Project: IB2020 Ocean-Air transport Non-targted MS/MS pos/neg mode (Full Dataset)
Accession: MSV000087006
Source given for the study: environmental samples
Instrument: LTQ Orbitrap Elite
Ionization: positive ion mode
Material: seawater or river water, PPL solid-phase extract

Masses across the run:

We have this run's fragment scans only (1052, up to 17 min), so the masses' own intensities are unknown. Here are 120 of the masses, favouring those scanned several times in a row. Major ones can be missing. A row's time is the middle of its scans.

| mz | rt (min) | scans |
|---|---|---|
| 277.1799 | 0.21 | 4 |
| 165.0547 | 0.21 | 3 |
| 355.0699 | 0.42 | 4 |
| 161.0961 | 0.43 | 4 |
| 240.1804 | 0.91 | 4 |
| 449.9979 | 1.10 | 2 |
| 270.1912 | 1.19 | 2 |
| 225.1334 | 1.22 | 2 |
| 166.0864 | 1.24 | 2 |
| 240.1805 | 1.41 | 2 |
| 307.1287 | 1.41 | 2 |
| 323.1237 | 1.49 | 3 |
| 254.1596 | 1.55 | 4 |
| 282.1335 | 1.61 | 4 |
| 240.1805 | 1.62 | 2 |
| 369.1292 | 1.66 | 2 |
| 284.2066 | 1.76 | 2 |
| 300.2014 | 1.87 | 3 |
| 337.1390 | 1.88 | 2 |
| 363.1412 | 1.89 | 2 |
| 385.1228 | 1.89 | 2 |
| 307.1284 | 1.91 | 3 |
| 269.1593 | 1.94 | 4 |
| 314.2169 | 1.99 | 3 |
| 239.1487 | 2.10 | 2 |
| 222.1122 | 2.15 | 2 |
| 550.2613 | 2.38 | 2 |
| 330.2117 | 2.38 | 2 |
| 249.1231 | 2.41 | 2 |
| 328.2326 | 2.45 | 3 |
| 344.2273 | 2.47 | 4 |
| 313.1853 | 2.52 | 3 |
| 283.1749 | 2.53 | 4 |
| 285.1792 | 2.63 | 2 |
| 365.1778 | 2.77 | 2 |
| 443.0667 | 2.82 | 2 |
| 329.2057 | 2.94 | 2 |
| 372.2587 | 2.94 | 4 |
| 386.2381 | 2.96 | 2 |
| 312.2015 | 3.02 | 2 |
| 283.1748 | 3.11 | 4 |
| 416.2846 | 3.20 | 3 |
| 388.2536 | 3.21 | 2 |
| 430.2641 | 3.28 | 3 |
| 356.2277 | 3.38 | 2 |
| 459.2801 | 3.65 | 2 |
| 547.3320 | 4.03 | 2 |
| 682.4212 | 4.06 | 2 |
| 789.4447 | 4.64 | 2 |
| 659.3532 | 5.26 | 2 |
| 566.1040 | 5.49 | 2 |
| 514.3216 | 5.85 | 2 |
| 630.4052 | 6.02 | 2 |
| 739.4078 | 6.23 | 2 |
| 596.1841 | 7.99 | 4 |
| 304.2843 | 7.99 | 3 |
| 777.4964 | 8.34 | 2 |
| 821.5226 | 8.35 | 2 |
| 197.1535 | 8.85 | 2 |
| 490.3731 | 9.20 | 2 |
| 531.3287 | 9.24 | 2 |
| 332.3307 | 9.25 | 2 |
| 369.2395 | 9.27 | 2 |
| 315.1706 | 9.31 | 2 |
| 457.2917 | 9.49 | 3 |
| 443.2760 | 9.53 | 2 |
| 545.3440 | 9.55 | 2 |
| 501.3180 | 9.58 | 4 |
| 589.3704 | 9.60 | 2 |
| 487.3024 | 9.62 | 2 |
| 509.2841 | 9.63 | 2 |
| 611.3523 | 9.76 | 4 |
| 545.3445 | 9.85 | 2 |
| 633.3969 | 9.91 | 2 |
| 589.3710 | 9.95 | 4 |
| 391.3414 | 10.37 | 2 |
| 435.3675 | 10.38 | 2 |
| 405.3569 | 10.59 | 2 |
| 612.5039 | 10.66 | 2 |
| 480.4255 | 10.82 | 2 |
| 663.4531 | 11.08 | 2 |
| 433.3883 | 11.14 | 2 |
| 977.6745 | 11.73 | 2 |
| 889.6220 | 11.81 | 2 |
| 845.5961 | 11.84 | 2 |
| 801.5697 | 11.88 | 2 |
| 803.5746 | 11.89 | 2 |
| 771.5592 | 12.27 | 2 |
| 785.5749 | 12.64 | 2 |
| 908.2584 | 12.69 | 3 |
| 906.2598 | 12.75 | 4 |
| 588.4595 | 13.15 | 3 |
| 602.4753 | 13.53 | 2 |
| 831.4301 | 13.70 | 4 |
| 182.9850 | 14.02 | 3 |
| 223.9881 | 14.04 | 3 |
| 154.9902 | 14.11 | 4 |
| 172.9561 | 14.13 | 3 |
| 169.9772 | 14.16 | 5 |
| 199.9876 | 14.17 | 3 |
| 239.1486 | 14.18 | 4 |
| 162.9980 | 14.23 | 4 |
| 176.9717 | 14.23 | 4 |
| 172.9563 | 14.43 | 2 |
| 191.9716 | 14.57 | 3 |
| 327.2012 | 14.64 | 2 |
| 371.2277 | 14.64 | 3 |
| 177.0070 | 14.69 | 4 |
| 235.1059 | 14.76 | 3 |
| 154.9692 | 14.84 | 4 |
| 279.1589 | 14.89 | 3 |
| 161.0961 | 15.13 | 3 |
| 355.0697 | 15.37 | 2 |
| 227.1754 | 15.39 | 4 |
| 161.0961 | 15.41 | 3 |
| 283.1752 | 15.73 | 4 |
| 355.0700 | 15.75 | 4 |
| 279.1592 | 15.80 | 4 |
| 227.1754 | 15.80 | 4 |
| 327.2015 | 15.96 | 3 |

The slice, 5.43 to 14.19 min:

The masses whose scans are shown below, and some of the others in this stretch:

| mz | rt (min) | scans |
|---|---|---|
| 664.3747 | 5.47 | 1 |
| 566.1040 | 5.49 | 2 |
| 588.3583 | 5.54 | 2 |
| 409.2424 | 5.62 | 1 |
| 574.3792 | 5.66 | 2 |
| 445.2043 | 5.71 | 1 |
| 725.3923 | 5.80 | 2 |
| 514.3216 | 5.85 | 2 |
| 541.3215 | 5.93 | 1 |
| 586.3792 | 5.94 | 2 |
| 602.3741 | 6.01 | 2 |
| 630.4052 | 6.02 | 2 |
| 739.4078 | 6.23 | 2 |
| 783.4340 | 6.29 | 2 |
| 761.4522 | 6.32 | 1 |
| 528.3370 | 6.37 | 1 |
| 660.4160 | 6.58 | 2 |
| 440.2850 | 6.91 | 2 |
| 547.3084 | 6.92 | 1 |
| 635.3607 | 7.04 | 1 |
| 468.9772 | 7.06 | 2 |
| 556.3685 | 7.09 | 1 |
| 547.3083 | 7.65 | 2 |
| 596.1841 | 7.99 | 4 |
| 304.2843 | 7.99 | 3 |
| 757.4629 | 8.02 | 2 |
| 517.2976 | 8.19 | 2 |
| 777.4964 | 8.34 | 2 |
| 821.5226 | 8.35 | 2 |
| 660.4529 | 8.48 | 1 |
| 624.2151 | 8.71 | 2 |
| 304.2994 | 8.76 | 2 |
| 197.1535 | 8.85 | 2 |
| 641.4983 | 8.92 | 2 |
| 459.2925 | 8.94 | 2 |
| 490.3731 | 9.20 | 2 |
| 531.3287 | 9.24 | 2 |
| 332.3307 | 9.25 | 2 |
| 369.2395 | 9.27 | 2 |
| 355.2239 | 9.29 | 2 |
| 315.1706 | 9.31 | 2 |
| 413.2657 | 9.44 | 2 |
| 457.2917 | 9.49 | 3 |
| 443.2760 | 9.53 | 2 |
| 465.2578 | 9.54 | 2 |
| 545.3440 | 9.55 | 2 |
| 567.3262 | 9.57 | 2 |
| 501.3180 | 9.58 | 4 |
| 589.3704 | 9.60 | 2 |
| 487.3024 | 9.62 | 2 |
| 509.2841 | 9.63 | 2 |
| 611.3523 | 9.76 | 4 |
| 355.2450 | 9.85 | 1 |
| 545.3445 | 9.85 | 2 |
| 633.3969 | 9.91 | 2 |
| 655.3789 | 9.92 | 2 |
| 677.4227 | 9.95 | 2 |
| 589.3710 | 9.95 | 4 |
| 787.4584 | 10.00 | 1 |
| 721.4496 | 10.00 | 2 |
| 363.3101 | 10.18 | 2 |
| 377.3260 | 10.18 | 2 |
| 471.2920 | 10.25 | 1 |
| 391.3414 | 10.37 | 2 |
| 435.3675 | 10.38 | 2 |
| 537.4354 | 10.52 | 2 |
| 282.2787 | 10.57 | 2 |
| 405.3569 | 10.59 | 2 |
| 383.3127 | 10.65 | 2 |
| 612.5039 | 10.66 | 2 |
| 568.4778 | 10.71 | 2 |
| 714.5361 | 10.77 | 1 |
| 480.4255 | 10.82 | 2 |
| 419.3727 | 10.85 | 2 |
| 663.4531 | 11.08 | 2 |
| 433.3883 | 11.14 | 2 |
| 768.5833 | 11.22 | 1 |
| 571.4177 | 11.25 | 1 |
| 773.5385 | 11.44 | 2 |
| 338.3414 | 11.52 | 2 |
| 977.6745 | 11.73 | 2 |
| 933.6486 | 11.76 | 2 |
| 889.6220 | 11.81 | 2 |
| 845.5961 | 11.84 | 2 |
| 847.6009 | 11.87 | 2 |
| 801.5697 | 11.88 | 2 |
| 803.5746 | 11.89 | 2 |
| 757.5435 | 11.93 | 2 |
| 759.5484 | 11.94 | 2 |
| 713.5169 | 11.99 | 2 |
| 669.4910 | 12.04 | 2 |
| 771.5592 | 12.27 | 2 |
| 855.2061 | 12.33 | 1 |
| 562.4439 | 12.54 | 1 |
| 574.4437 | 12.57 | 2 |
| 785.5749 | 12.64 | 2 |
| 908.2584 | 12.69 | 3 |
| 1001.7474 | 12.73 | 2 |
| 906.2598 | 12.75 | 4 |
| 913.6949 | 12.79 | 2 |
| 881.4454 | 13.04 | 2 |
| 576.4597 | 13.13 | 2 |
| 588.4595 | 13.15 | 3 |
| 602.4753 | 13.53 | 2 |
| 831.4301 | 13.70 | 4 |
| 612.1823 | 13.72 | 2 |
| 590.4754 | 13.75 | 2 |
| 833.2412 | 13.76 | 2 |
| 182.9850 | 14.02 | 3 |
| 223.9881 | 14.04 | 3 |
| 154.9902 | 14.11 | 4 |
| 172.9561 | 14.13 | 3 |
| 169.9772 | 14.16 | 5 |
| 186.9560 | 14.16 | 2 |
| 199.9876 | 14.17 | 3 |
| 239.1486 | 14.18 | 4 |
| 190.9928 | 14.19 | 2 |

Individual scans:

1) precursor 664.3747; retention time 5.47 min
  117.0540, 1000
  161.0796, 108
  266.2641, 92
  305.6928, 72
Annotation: Tentative composition C28H58NO16+. (p = 0.54).
Structure candidates for C28H54O16 [M+NH4]+, most likely first:
  O=C(O)CCOCCOCCOCCOCCOCCOCCOCCOCCOCCOCCOCCOCCC(=O)O: 0.37
  not listed: 0.63
Peaks:
  117.0540 C5H9O3+
  161.0796 C7H13O4+

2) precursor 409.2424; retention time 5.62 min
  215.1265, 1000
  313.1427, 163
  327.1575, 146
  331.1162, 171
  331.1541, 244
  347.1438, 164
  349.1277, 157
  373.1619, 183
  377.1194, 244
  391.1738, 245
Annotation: Ion formula C19H37O9+; adduct and structure open. This scan alone may not settle the call.

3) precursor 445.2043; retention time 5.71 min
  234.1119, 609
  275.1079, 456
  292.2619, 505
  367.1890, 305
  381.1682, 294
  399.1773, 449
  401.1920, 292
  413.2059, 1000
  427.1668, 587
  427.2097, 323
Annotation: No confident formula. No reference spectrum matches.

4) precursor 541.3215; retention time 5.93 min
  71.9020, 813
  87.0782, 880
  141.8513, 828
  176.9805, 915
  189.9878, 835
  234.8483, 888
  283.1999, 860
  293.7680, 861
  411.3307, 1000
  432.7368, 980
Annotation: Ion formula C25H49O12+; adduct and structure open. This scan alone may not settle the call.

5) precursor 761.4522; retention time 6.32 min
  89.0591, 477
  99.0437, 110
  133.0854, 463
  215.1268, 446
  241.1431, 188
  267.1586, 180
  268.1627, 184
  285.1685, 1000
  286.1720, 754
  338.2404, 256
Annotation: C35H69O17+; most likely C35H68O17 as [M+H]+. No structure assigned. This scan alone may not settle the call. (p = 0.87).
Structure candidates for C35H68O17 [M+H]+, most likely first:
  O=C(O)CCCCCCCC(=O)OCCOCCOCCOCCOCCOCCOCCOCCOCCOCCOCCOCCOCCO (in silico): 0.15
  not listed: 0.85
Peaks:
  89.0591 C4H9O2+
  99.0437 C5H7O2+
  215.1268 C11H19O4+
  241.1431 C13H21O4+
  267.1586 C15H23O4+
  285.1685 C15H25O5+

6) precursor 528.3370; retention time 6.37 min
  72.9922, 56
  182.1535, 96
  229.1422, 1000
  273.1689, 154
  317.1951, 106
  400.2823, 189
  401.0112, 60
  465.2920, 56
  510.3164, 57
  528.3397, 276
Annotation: Tentative composition C24H50NO11+. This scan alone may not settle the call. (p = 0.72).
Structure candidates for C24H46O11 [M+NH4]+, most likely first:
  CCCCCCCCCCCCOC1OC(COC2OC(CO)C(O)C(O)C2O)C(O)C(O)C1O: 0.09
  CCCCCCCCCCC(C)OC1OC(CO)C(OC2OC(CO)C(O)C(O)C2O)C(O)C1O: 0.04
  CCCCCCCCCCCCOC1OC(CO)C(O)C(O)C1OC1OC(CO)C(O)C(O)C1O: 0.03
  CCCCCCCCCCCCOC1OC(CO)C(OC2OC(CO)C(O)C(O)C2O)C(O)C1O: 0.03
  not listed: 0.81
Peaks:
  72.9922 C2HO3+
  182.1535 C11H20NO+
  229.1422 C12H21O4+
  273.1689 C14H25O5+
  528.3397 C24H50NO11+ precursor

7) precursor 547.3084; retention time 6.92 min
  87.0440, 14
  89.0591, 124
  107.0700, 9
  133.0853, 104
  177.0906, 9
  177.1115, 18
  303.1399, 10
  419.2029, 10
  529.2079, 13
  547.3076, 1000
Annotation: C25H48NaO11+; most likely C25H48O11 as [M+Na]+. No structure assigned. This ion alone may not settle the call. (p = 0.88).
Peaks:
  87.0440 C4H7O2+
  89.0591 C4H9O2+
  107.0700 C4H11O3+
  177.0906 C11H13O2+
  177.1115 C8H17O4+
  303.1399 C12H24NaO7+
  547.3076 C25H48NaO11+ precursor

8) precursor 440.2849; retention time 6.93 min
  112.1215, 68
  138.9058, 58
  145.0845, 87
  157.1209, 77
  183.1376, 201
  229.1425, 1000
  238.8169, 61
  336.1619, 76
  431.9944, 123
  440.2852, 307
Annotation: C20H42NO9+; most likely C20H38O9 as [M+NH4]+. No structure assigned. This scan alone may not settle the call. (p = 0.88).
Structure candidates for C20H38O9 [M+NH4]+, most likely first:
  O=C(O)CCCCCCCCC(=O)OCCOCCOCCOCCOCCO: 0.44
  not listed: 0.56
Peaks:
  145.0845 C7H13O3+
  157.1209 C9H17O2+
  183.1376 C11H19O2+
  229.1425 C12H21O4+
  440.2852 C20H42NO9+ precursor

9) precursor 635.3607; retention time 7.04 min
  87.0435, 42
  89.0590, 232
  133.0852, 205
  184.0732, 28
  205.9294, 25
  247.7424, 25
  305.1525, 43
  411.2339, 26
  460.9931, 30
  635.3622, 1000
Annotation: C29H56NaO13+; most likely C29H56O13 as [M+Na]+. No structure assigned. This ion alone may not settle the call. (p = 0.81).
Peaks:
  87.0435 C4H7O2+
  89.0590 C4H9O2+
  305.1525 C21H21O2+
  411.2339 C20H36NaO7+
  635.3622 C29H56NaO13+ precursor

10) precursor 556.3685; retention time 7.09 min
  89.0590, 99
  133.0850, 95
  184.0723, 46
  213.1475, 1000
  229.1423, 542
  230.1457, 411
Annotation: Ion formula C26H54NO11+; adduct and structure open. This scan alone may not settle the call. (p = 0.94).
Peaks:
  89.0590 C4H9O2+
  213.1475 C12H21O3+
  229.1423 C12H21O4+

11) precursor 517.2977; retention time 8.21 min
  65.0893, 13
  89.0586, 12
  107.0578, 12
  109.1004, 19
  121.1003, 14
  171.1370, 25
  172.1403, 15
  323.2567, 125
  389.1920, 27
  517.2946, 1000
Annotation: Fragments with one fitting formula: 171.1370 C10H19O2+, 121.1003 C9H13+, 109.1004 C8H13+. No confident formula. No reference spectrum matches.

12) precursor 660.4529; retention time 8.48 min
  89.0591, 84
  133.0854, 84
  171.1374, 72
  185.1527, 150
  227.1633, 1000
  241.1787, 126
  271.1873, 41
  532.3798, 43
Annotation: Fragments with one fitting formula: 171.1374 C10H19O2+, 89.0591 C4H9O2+. No confident formula. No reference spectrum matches.

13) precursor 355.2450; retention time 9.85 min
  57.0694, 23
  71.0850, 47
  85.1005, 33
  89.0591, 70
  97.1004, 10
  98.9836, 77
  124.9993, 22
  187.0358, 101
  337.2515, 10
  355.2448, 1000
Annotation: Fragments with one fitting formula: 97.1004 C7H13+, 89.0591 C4H9O2+, 85.1005 C6H13+, 71.0850 C5H11+, 57.0694 C4H9+. Commonly read as 89.0591 (polyethylene glycol unit), though other structures fit. Candidate ion formulas, none certain: C18H36NaO5+ 0.21. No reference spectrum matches.

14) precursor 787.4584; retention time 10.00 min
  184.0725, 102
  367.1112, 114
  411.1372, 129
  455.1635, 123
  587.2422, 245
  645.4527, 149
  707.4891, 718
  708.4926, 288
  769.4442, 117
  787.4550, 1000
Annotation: Tentative composition C39H72KO13+. This ion alone may not settle the call. (p = 0.54).
Peaks:
  587.2422 C26H44KO12+
  645.4527 C35H65O10+
  707.4891 C37H71O12+ loss of C2HKO
  769.4442 C39H70KO12+ loss of H2O
  787.4550 C39H72KO13+ precursor

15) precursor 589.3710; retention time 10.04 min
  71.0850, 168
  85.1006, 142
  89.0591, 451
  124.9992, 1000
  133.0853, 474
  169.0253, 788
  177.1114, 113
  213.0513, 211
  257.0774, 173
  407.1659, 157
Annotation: C27H58O11P+; most likely C27H57O11P as [M+H]+. No structure assigned. (p = 0.80).
Structure candidates for C27H57O11P [M+H]+, most likely first:
  CCCCCCCCCCCCCOCCOCCOCCOCCOCCOCCOCCOP(=O)(O)O (in silico): 0.06
  CC(C)CCCCCCCCCCOCCOCCOCCOCCOCCOCCOCCOP(=O)(O)O (in silico): 0.04
  not listed: 0.90
Peaks:
  71.0850 C5H11+
  85.1006 C6H13+
  89.0591 C4H9O2+
  124.9992 C2H6O4P+
  169.0253 C4H10O5P+
  177.1114 C8H17O4+
  213.0513 C6H14O6P+
  257.0774 C8H18O7P+
  407.1659 C14H32O11P+

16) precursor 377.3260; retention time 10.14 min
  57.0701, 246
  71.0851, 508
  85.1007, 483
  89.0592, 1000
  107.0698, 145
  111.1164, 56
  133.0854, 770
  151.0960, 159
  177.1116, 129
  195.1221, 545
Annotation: Tentatively 2-[2-[2-(2-tridecoxyethoxy)ethoxy]ethoxy]ethanol, CCCCCCCCCCCCCOCCOCCOCCOCCO or a related isomer (C21H44O5, [M+H]+). (p = 0.58).
Peaks:
  57.0701 C4H9+
  71.0851 C5H11+
  85.1007 C6H13+
  107.0698 C4H11O3+
  111.1164 C8H15+
  151.0960 C6H15O4+
  195.1221 C8H19O5+

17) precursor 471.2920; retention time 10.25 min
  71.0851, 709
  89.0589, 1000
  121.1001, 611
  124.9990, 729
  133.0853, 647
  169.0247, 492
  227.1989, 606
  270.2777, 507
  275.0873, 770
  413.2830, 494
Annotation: Tentatively CCCCCCCCCCCC(=O)OCCOCCOCCOCCOCCC(=O)O or a related isomer (C23H44O8, [M+Na]+). This ion alone may not settle the call. (p = 0.54).
Peaks:
  71.0851 C5H11+
  89.0589 C4H9O2+
  121.1001 C9H13+
  227.1989 C14H27O2+

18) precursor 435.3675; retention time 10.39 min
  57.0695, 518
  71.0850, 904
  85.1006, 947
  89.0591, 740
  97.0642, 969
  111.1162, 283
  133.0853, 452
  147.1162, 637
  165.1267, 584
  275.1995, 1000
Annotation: C24H51O6+; most likely C24H50O6 as [M+H]+. No structure assigned. (p = 0.90). Likely class: Organooxygen compounds. This scan alone may not settle the call.
Structure candidates for C24H50O6 [M+H]+, most likely first:
  CCCCCCCCCCCCCCOCCOCCOCCOCCOCCO: 0.48
  not listed: 0.52
Peaks:
  57.0695 C4H9+
  71.0850 C5H11+
  85.1006 C6H13+
  97.0642 C6H9O+
  111.1162 C8H15+
  147.1162 C11H15+
  165.1267 C11H17O+

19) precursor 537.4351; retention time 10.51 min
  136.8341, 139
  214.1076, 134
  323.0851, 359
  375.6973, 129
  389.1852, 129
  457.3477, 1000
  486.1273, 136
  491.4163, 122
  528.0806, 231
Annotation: Ion formula C29H61O8+; adduct and structure open. This scan alone may not settle the call.

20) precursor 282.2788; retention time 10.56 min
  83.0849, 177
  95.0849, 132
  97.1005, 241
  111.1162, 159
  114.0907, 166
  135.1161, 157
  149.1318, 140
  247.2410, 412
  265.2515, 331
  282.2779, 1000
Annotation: A weak lead: FA 18:1 amide, C18H35NO, [M+H]+. (p = 0.51).
Peaks:
  83.0849 C6H11+
  95.0849 C7H11+
  97.1005 C7H13+
  111.1162 C8H15+
  114.0907 C6H12NO+
  135.1161 C10H15+
  149.1318 C11H17+
  247.2410 C18H31+ loss of H2O + NH3
  265.2515 C18H33O+ loss of NH3
  282.2779 C18H36NO+ precursor

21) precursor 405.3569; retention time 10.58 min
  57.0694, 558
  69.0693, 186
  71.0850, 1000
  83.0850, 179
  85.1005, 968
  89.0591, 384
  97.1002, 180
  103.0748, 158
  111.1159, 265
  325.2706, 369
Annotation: C23H49O5+; most likely C23H48O5 as [M+H]+. No structure assigned. (p = 0.78).
Peaks:
  57.0694 C4H9+
  69.0693 C5H9+
  71.0850 C5H11+
  83.0850 C6H11+
  85.1005 C6H13+
  97.1002 C7H13+
  103.0748 C5H11O2+
  111.1159 C8H15+

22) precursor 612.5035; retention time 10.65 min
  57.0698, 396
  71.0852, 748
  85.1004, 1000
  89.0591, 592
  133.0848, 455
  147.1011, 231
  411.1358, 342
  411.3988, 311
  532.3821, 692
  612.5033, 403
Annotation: Tentatively CCCCCCCCCCCCCCCCOCCOCCOCCOCCOCCOCCOCCOCCO or a related isomer (C32H66O9, [M+NH4]+). (p = 0.66). Likely class: Organooxygen compounds.
Peaks:
  57.0698 C4H9+
  71.0852 C5H11+
  85.1004 C6H13+
  147.1011 C7H15O3+
  612.5033 C32H70NO9+ precursor

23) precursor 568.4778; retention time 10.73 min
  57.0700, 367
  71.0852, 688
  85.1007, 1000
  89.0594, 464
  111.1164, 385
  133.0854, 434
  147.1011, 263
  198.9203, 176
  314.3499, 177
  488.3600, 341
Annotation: C30H66NO8+; most likely C30H62O8 as [M+NH4]+. No structure assigned. (p = 0.80).
Structure candidates for C30H62O8 [M+NH4]+, most likely first:
  CCCCCCCCCCCCCCCCOCCOCCOCCOCCOCCOCCOCCO: 0.44
  CCCCCCCCOCCOCCOCCOCCOCCOCCOCCOCCCCCCCC: 0.05
  not listed: 0.51
Peaks:
  57.0700 C4H9+
  71.0852 C5H11+
  85.1007 C6H13+
  111.1164 C8H15+
  147.1011 C7H15O3+

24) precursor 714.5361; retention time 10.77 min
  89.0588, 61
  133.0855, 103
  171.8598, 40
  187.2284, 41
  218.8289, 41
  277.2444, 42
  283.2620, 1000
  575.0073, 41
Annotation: Tentatively CCCCCCCCCCCCCCCC(=O)OCCOCCOCCOCCOCCOCCOCCOCCOCCOCCO or a related isomer (C36H72O12, [M+NH4]+). This scan alone may not settle the call. (p = 0.56).
Peaks:
  89.0588 C4H9O2+
  283.2620 C18H35O2+

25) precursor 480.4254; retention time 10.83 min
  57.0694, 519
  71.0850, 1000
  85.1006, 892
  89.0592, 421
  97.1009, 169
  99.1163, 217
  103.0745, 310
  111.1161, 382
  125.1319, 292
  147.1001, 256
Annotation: Tentatively CCCCCCCCCCCCCOCC(C)OCC(C)OCC(C)OCCOCCO or a related isomer (C26H54O6, [M+NH4]+). (p = 0.51). Likely class: Organooxygen compounds.
Structure candidates for C26H54O6 [M+NH4]+, most likely first:
  CCCCCCCCCCCCCOCC(C)OCC(C)OCC(C)OCCOCCO: 0.35
  CCCCCCCCCCCCCCOCC(C)OCC(C)OCCOCCOCCO: 0.05
  not listed: 0.60
Peaks:
  57.0694 C4H9+
  71.0850 C5H11+
  85.1006 C6H13+
  97.1009 C7H13+
  99.1163 C7H15+
  103.0745 C5H11O2+
  111.1161 C8H15+
  125.1319 C9H17+
  147.1001 C7H15O3+

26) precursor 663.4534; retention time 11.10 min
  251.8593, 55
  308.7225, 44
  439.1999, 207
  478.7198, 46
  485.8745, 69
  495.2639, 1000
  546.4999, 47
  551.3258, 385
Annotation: [M+H]+ of C42H63O4P, probably Tris(2,4-di-tert-butylphenyl)phosphate, CC(C)(C)c1ccc(OP(=O)(Oc2ccc(C(C)(C)C)cc2C(C)(C)C)Oc2ccc(C(C)(C)C)cc2C(C)(C)C)c(C(C)(C)C)c1. (p = 0.78).
Structure candidates for C42H63O4P [M+H]+, most likely first:
  Tris(2,4-di-tert-butylphenyl)phosphate, CC(C)(C)c1ccc(OP(=O)(Oc2ccc(C(C)(C)C)cc2C(C)(C)C)Oc2ccc(C(C)(C)C)cc2C(C)(C)C)c(C(C)(C)C)c1: 0.78
  tris(3,5-ditert-butylphenyl) phosphate, CC(C)(C)c1cc(OP(=O)(Oc2cc(C(C)(C)C)cc(C(C)(C)C)c2)Oc2cc(C(C)(C)C)cc(C(C)(C)C)c2)cc(C(C)(C)C)c1: 0.04
  not listed: 0.18
Peaks:
  495.2639 C30H40O4P+
  551.3258 C34H48O4P+

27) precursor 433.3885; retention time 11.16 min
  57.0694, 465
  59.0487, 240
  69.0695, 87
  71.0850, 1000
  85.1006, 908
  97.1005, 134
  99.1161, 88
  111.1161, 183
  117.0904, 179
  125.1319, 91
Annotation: C25H53O5+; most likely C25H52O5 as [M+H]+. No structure assigned. (p = 0.86).
Structure candidates for C25H52O5 [M+H]+, most likely first:
  CCCCCCCCCCCCCOCC(C)OCC(C)OCC(C)OCC(C)O (in silico): 0.16
  not listed: 0.84
Peaks:
  57.0694 C4H9+
  59.0487 C3H7O+
  69.0695 C5H9+
  71.0850 C5H11+
  85.1006 C6H13+
  97.1005 C7H13+
  99.1161 C7H15+
  111.1161 C8H15+
  117.0904 C6H13O2+
  125.1319 C9H17+

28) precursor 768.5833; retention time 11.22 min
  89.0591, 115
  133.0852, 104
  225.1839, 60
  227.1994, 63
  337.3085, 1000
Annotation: Fragments with one fitting formula: 89.0591 C4H9O2+. No confident formula. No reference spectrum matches.

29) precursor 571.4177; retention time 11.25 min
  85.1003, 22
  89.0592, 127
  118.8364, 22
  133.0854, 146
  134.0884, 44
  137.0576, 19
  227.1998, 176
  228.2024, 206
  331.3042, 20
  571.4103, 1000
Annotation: Fragments with one fitting formula: 89.0592 C4H9O2+, 85.1003 C6H13+. Commonly read as 89.0592 (polyethylene glycol unit), though other structures fit. No confident formula. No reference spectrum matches.

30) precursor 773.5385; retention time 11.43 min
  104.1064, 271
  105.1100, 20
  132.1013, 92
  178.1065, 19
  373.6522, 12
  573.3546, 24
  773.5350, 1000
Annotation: Ion formula C40H78NaO12+; adduct and structure open. This ion alone may not settle the call.

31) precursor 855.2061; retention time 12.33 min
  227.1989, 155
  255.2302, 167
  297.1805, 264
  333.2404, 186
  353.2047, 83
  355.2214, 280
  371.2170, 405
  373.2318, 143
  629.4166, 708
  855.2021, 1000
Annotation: No confident formula. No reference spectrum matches.

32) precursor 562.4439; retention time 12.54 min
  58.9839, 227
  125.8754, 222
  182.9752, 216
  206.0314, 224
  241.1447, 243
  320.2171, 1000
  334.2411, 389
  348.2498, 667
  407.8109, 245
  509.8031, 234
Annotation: Ion formula C32H61NNaO5+; adduct and structure open. This scan alone may not settle the call.

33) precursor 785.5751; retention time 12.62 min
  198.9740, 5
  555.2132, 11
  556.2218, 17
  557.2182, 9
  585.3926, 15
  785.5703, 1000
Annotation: Tentative composition C42H82NaO11+. This ion alone may not settle the call.

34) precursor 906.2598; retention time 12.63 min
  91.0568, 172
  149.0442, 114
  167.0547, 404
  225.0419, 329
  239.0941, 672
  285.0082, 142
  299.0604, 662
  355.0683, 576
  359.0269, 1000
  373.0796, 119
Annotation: Likely siloxane background ion. (p = 0.95)

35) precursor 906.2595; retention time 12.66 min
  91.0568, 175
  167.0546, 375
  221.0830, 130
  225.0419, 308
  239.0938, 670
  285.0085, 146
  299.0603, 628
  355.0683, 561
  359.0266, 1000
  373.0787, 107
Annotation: Likely siloxane background ion. (p = 0.95)

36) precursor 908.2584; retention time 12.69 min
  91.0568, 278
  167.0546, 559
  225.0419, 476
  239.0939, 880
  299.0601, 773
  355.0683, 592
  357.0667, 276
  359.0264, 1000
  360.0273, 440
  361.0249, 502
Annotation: Likely siloxane background ion. (p = 0.95)

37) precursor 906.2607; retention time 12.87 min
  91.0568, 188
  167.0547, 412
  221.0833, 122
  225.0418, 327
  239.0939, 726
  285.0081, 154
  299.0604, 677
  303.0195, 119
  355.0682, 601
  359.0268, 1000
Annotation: Likely siloxane background ion. (p = 0.95)

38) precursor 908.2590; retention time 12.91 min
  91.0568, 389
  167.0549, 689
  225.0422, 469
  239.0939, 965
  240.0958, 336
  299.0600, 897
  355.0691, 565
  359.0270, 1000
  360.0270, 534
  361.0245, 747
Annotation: Likely siloxane background ion. (p = 0.95)

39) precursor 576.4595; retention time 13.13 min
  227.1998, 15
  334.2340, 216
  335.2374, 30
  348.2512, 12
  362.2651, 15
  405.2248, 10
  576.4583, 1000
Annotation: C33H63NNaO5+; most likely C33H63NO5 as [M+Na]+. No structure assigned. (p = 0.99). Likely class: Carboxylic acids and derivatives.
Structure candidates for C33H63NO5 [M+Na]+, most likely first:
  Topostin B-553, CCCCCCCCCCCCCC(CC(=O)NCC(=O)O)OC(=O)CCCCCCCCCCCC(C)C: 0.29
  NAGly 15:0/16:0, CCCCCCCCCCCCCCC(=O)OC(CCCCCCCC)CCCCCCC(=O)NCC(=O)O: 0.26
  CC(C)CCCCCCCCCCCC(=O)OC(CCCCCCCCCCC(C)C)CC(=O)NCC(=O)O: 0.08
  CC(C)CCCCCCCCCCCC(CC(=O)NCC(=O)O)OC(=O)CCCCCCCCCCC(C)C: 0.05
  not listed: 0.32
Peaks:
  227.1998 C14H27O2+
  334.2340 C18H33NNaO3+
  362.2651 C20H37NNaO3+
  576.4583 C33H63NNaO5+ precursor

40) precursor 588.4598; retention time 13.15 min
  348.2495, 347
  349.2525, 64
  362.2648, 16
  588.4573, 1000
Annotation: C34H63NNaO5+; most likely C34H63NO5 as [M+Na]+. No structure assigned. (p = 0.98).
Peaks:
  348.2495 C19H35NNaO3+
  362.2648 C20H37NNaO3+
  588.4573 C34H63NNaO5+ precursor

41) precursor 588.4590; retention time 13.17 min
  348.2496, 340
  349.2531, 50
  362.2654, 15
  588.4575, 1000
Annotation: C34H63NNaO5+; most likely C34H63NO5 as [M+Na]+. No structure assigned. (p = 0.98).
Peaks:
  348.2496 C19H35NNaO3+
  362.2654 C20H37NNaO3+
  588.4575 C34H63NNaO5+ precursor

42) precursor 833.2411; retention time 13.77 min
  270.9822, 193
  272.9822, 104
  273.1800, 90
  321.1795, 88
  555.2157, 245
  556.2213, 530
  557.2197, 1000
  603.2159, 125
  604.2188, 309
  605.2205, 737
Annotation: Likely siloxane background ion. This scan alone may not settle the call. (p = 0.93)

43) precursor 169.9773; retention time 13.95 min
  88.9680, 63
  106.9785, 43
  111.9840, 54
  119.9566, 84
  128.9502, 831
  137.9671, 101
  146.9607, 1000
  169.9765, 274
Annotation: Likely inorganic or metal-containing ion. (p = 0.80)

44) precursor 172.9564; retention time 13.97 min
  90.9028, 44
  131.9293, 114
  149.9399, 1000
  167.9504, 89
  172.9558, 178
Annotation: Likely inorganic or metal-containing ion. (p = 0.80)

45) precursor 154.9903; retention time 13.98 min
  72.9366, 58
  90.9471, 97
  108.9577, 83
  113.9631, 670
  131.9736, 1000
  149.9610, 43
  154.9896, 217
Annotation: Likely inorganic or metal-containing ion. (p = 0.80)

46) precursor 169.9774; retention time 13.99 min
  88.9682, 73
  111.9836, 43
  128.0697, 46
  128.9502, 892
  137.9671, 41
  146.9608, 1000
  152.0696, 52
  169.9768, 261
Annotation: Likely inorganic or metal-containing ion. (p = 0.80)

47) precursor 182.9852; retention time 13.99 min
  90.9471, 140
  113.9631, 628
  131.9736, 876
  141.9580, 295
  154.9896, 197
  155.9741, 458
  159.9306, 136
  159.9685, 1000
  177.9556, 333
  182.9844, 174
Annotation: Likely inorganic or metal-containing ion. (p = 0.80)

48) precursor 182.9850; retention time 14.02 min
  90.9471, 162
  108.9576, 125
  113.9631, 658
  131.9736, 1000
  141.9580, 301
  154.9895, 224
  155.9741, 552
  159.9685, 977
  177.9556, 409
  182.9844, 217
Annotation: Likely inorganic or metal-containing ion. (p = 0.80)

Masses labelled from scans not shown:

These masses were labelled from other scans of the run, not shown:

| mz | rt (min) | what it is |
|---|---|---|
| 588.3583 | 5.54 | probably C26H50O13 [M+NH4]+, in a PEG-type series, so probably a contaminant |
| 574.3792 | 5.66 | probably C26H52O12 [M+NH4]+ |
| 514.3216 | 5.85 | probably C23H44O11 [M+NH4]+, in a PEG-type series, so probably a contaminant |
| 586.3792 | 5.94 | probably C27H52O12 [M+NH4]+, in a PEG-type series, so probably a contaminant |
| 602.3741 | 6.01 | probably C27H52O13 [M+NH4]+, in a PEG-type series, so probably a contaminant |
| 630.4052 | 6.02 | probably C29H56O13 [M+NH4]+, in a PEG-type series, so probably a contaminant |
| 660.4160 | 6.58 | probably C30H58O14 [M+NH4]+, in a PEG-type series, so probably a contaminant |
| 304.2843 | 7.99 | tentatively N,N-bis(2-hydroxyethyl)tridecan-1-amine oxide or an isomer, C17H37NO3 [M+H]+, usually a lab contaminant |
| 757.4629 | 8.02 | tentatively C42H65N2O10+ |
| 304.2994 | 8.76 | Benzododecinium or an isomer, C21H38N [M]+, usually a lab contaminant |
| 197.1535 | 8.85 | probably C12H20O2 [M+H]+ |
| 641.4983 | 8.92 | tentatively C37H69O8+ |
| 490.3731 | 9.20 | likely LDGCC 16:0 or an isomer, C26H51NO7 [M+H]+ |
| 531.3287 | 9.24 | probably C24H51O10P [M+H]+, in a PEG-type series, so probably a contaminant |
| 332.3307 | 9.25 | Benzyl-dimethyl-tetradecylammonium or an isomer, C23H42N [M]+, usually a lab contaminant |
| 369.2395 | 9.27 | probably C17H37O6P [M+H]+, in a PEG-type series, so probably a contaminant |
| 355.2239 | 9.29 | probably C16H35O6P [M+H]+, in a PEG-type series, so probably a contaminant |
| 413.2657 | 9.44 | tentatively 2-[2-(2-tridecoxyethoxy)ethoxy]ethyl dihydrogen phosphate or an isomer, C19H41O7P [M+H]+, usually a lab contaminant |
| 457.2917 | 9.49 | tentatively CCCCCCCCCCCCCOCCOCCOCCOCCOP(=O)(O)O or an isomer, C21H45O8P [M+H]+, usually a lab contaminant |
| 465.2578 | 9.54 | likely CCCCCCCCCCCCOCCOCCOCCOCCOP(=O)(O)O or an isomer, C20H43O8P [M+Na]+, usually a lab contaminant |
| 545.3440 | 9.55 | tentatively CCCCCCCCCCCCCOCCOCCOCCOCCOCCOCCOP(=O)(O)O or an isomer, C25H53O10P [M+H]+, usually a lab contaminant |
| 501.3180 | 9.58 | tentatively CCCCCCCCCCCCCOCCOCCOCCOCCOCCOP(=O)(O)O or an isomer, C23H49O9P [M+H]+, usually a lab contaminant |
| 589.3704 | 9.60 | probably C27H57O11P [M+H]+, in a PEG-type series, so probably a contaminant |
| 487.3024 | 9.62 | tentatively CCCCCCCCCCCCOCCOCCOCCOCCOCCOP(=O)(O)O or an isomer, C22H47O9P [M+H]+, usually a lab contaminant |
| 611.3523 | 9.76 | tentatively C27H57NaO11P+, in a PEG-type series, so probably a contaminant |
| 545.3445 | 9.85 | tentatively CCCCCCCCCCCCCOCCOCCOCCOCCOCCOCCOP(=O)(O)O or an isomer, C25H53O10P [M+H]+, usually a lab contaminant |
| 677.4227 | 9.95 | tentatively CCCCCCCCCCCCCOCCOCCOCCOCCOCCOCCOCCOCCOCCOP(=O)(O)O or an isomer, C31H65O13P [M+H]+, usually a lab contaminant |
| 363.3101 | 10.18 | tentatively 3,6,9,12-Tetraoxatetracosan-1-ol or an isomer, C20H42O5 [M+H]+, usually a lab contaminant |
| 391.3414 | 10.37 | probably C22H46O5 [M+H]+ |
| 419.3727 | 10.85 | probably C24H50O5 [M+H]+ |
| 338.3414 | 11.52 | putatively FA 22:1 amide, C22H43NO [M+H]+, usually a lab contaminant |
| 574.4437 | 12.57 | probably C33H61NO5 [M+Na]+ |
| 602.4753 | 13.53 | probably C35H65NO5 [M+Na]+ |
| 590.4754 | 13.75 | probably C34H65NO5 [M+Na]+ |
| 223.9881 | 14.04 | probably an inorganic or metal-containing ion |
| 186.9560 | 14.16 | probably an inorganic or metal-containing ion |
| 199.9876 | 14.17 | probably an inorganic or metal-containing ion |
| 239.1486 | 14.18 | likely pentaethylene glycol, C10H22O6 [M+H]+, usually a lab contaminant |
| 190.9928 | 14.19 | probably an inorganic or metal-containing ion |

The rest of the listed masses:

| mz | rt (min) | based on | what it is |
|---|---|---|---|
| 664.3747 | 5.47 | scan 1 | tentatively C28H58NO16+ |
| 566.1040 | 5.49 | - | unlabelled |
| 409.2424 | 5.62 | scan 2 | probably C19H37O9+ |
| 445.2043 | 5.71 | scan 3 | unlabelled |
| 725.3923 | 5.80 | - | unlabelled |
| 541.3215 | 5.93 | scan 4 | probably C25H49O12+ |
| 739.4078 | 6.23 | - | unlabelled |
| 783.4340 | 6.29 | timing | probably [M+Na]+ of the molecule that gives 761.4522 (C35H68O17) |
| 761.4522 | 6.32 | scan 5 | probably C35H68O17 [M+H]+ |
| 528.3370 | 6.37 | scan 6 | tentatively C24H50NO11+, in a PEG-type series, so probably a contaminant |
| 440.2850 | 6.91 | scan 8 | probably C20H38O9 [M+NH4]+ |
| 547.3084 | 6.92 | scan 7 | probably C25H48O11 [M+Na]+ |
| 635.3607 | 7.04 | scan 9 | probably C29H56O13 [M+Na]+ |
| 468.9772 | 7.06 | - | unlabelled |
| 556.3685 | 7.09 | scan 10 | probably C26H54NO11+, in a PEG-type series, so probably a contaminant |
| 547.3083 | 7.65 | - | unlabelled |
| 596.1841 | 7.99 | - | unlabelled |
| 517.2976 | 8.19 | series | probably a PEG-type polymer or detergent, in a series 44.026 Da apart in neutral mass |
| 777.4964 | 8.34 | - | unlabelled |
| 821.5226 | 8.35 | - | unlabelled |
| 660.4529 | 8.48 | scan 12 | unlabelled |
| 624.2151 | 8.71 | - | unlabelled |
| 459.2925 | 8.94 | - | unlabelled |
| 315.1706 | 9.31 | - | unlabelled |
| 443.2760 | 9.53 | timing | probably [M+H]+ of the molecule that gives 465.2578 (likely CCCCCCCCCCCCOCCOCCOCCOCCOP(=O)(O)O or an isomer), usually a lab contaminant |
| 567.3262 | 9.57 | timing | probably [M+Na]+ of the molecule that gives 545.3440 (tentatively CCCCCCCCCCCCCOCCOCCOCCOCCOCCOCCOP(=O)(O)O or an isomer), usually a lab contaminant |
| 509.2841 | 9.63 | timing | probably [M+Na]+ of the molecule that gives 487.3024 (tentatively CCCCCCCCCCCCOCCOCCOCCOCCOCCOP(=O)(O)O or an isomer), usually a lab contaminant |
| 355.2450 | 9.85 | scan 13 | unlabelled |
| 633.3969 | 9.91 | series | probably a PEG-type polymer or detergent, in a series 44.026 Da apart in neutral mass |
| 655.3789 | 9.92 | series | probably a PEG-type polymer or detergent, in a series 44.026 Da apart in neutral mass |
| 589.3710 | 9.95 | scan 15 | probably C27H57O11P [M+H]+, in a PEG-type series, so probably a contaminant |
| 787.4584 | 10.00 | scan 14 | tentatively C39H72KO13+, in a PEG-type series, so probably a contaminant |
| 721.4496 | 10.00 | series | probably a PEG-type polymer or detergent, in a series 44.026 Da apart in neutral mass |
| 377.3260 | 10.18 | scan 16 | tentatively 2-[2-[2-(2-tridecoxyethoxy)ethoxy]ethoxy]ethanol or an isomer, C21H44O5 [M+H]+, usually a lab contaminant |
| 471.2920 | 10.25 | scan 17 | tentatively CCCCCCCCCCCC(=O)OCCOCCOCCOCCOCCC(=O)O or an isomer, C23H44O8 [M+Na]+, usually a lab contaminant |
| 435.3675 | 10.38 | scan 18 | probably C24H50O6 [M+H]+ |
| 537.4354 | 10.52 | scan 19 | probably C29H61O8+ |
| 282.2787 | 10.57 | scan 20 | tentatively FA 18:1 amide, C18H35NO [M+H]+, usually a lab contaminant |
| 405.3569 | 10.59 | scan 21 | probably C23H48O5 [M+H]+ |
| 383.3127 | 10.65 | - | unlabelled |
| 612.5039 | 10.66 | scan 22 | tentatively CCCCCCCCCCCCCCCCOCCOCCOCCOCCOCCOCCOCCOCCO or an isomer, C32H66O9 [M+NH4]+, usually a lab contaminant |
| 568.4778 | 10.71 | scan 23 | probably C30H62O8 [M+NH4]+, in a PEG-type series, so probably a contaminant |
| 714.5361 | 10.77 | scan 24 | tentatively CCCCCCCCCCCCCCCC(=O)OCCOCCOCCOCCOCCOCCOCCOCCOCCOCCO or an isomer, C36H72O12 [M+NH4]+, usually a lab contaminant |
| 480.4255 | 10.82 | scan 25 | tentatively CCCCCCCCCCCCCOCC(C)OCC(C)OCC(C)OCCOCCO or an isomer, C26H54O6 [M+NH4]+, usually a lab contaminant |
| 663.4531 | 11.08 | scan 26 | likely Tris(2,4-di-tert-butylphenyl)phosphate, C42H63O4P [M+H]+, usually a lab contaminant |
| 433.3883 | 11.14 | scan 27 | probably C25H52O5 [M+H]+ |
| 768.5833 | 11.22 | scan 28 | unlabelled |
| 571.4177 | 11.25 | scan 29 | unlabelled |
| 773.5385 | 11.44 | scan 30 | probably C40H78NaO12+ |
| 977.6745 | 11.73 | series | probably a PEG-type polymer or detergent, in a series 44.026 Da apart in neutral mass |
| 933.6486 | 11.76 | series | probably a PEG-type polymer or detergent, in a series 44.026 Da apart in neutral mass |
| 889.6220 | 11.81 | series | probably a PEG-type polymer or detergent, in a series 44.026 Da apart in neutral mass |
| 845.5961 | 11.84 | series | probably a PEG-type polymer or detergent, in a series 44.026 Da apart in neutral mass |
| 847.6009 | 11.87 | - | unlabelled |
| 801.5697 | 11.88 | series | probably a PEG-type polymer or detergent, in a series 44.026 Da apart in neutral mass |
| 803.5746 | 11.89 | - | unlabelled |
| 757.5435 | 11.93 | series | probably a PEG-type polymer or detergent, in a series 44.026 Da apart in neutral mass |
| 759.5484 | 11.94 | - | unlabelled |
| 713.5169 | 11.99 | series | probably a PEG-type polymer or detergent, in a series 44.026 Da apart in neutral mass |
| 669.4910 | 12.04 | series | probably a PEG-type polymer or detergent, in a series 44.026 Da apart in neutral mass |
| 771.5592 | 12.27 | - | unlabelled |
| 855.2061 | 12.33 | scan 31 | unlabelled |
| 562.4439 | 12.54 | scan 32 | probably C32H61NNaO5+ |
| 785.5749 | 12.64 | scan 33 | tentatively C42H82NaO11+ |
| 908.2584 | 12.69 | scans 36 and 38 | probably a siloxane background ion |
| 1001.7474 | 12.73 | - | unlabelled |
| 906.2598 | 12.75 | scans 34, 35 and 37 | probably a siloxane background ion |
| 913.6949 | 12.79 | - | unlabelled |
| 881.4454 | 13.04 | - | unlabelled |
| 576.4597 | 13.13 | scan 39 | probably C33H63NO5 [M+Na]+ |
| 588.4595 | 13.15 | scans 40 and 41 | probably C34H63NO5 [M+Na]+ |
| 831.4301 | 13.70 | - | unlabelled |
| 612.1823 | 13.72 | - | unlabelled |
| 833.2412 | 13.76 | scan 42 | probably a siloxane background ion |
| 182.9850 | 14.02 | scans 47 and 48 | probably an inorganic or metal-containing ion |
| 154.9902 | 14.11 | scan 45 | probably an inorganic or metal-containing ion |
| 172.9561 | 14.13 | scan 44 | probably an inorganic or metal-containing ion |
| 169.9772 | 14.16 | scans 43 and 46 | probably an inorganic or metal-containing ion |

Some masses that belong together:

- At 6.32 min, 2 masses probably come from one molecule, C35H68O17: 761.4522 [M+H]+ and 783.4340 [M+Na]+.
- At 9.54 min, 2 masses probably come from one molecule, likely CCCCCCCCCCCCOCCOCCOCCOCCOP(=O)(O)O or an isomer (C20H43O8P), usually a lab contaminant: 465.2578 [M+Na]+ and 443.2760 [M+H]+.
- At 9.55 min, 2 masses probably come from one molecule, tentatively CCCCCCCCCCCCCOCCOCCOCCOCCOCCOCCOP(=O)(O)O or an isomer (C25H53O10P), usually a lab contaminant: 545.3440 [M+H]+ and 567.3262 [M+Na]+.
- At 9.62 min, 2 masses probably come from one molecule, tentatively CCCCCCCCCCCCOCCOCCOCCOCCOCCOP(=O)(O)O or an isomer (C22H47O9P), usually a lab contaminant: 487.3024 [M+H]+ and 509.2841 [M+Na]+.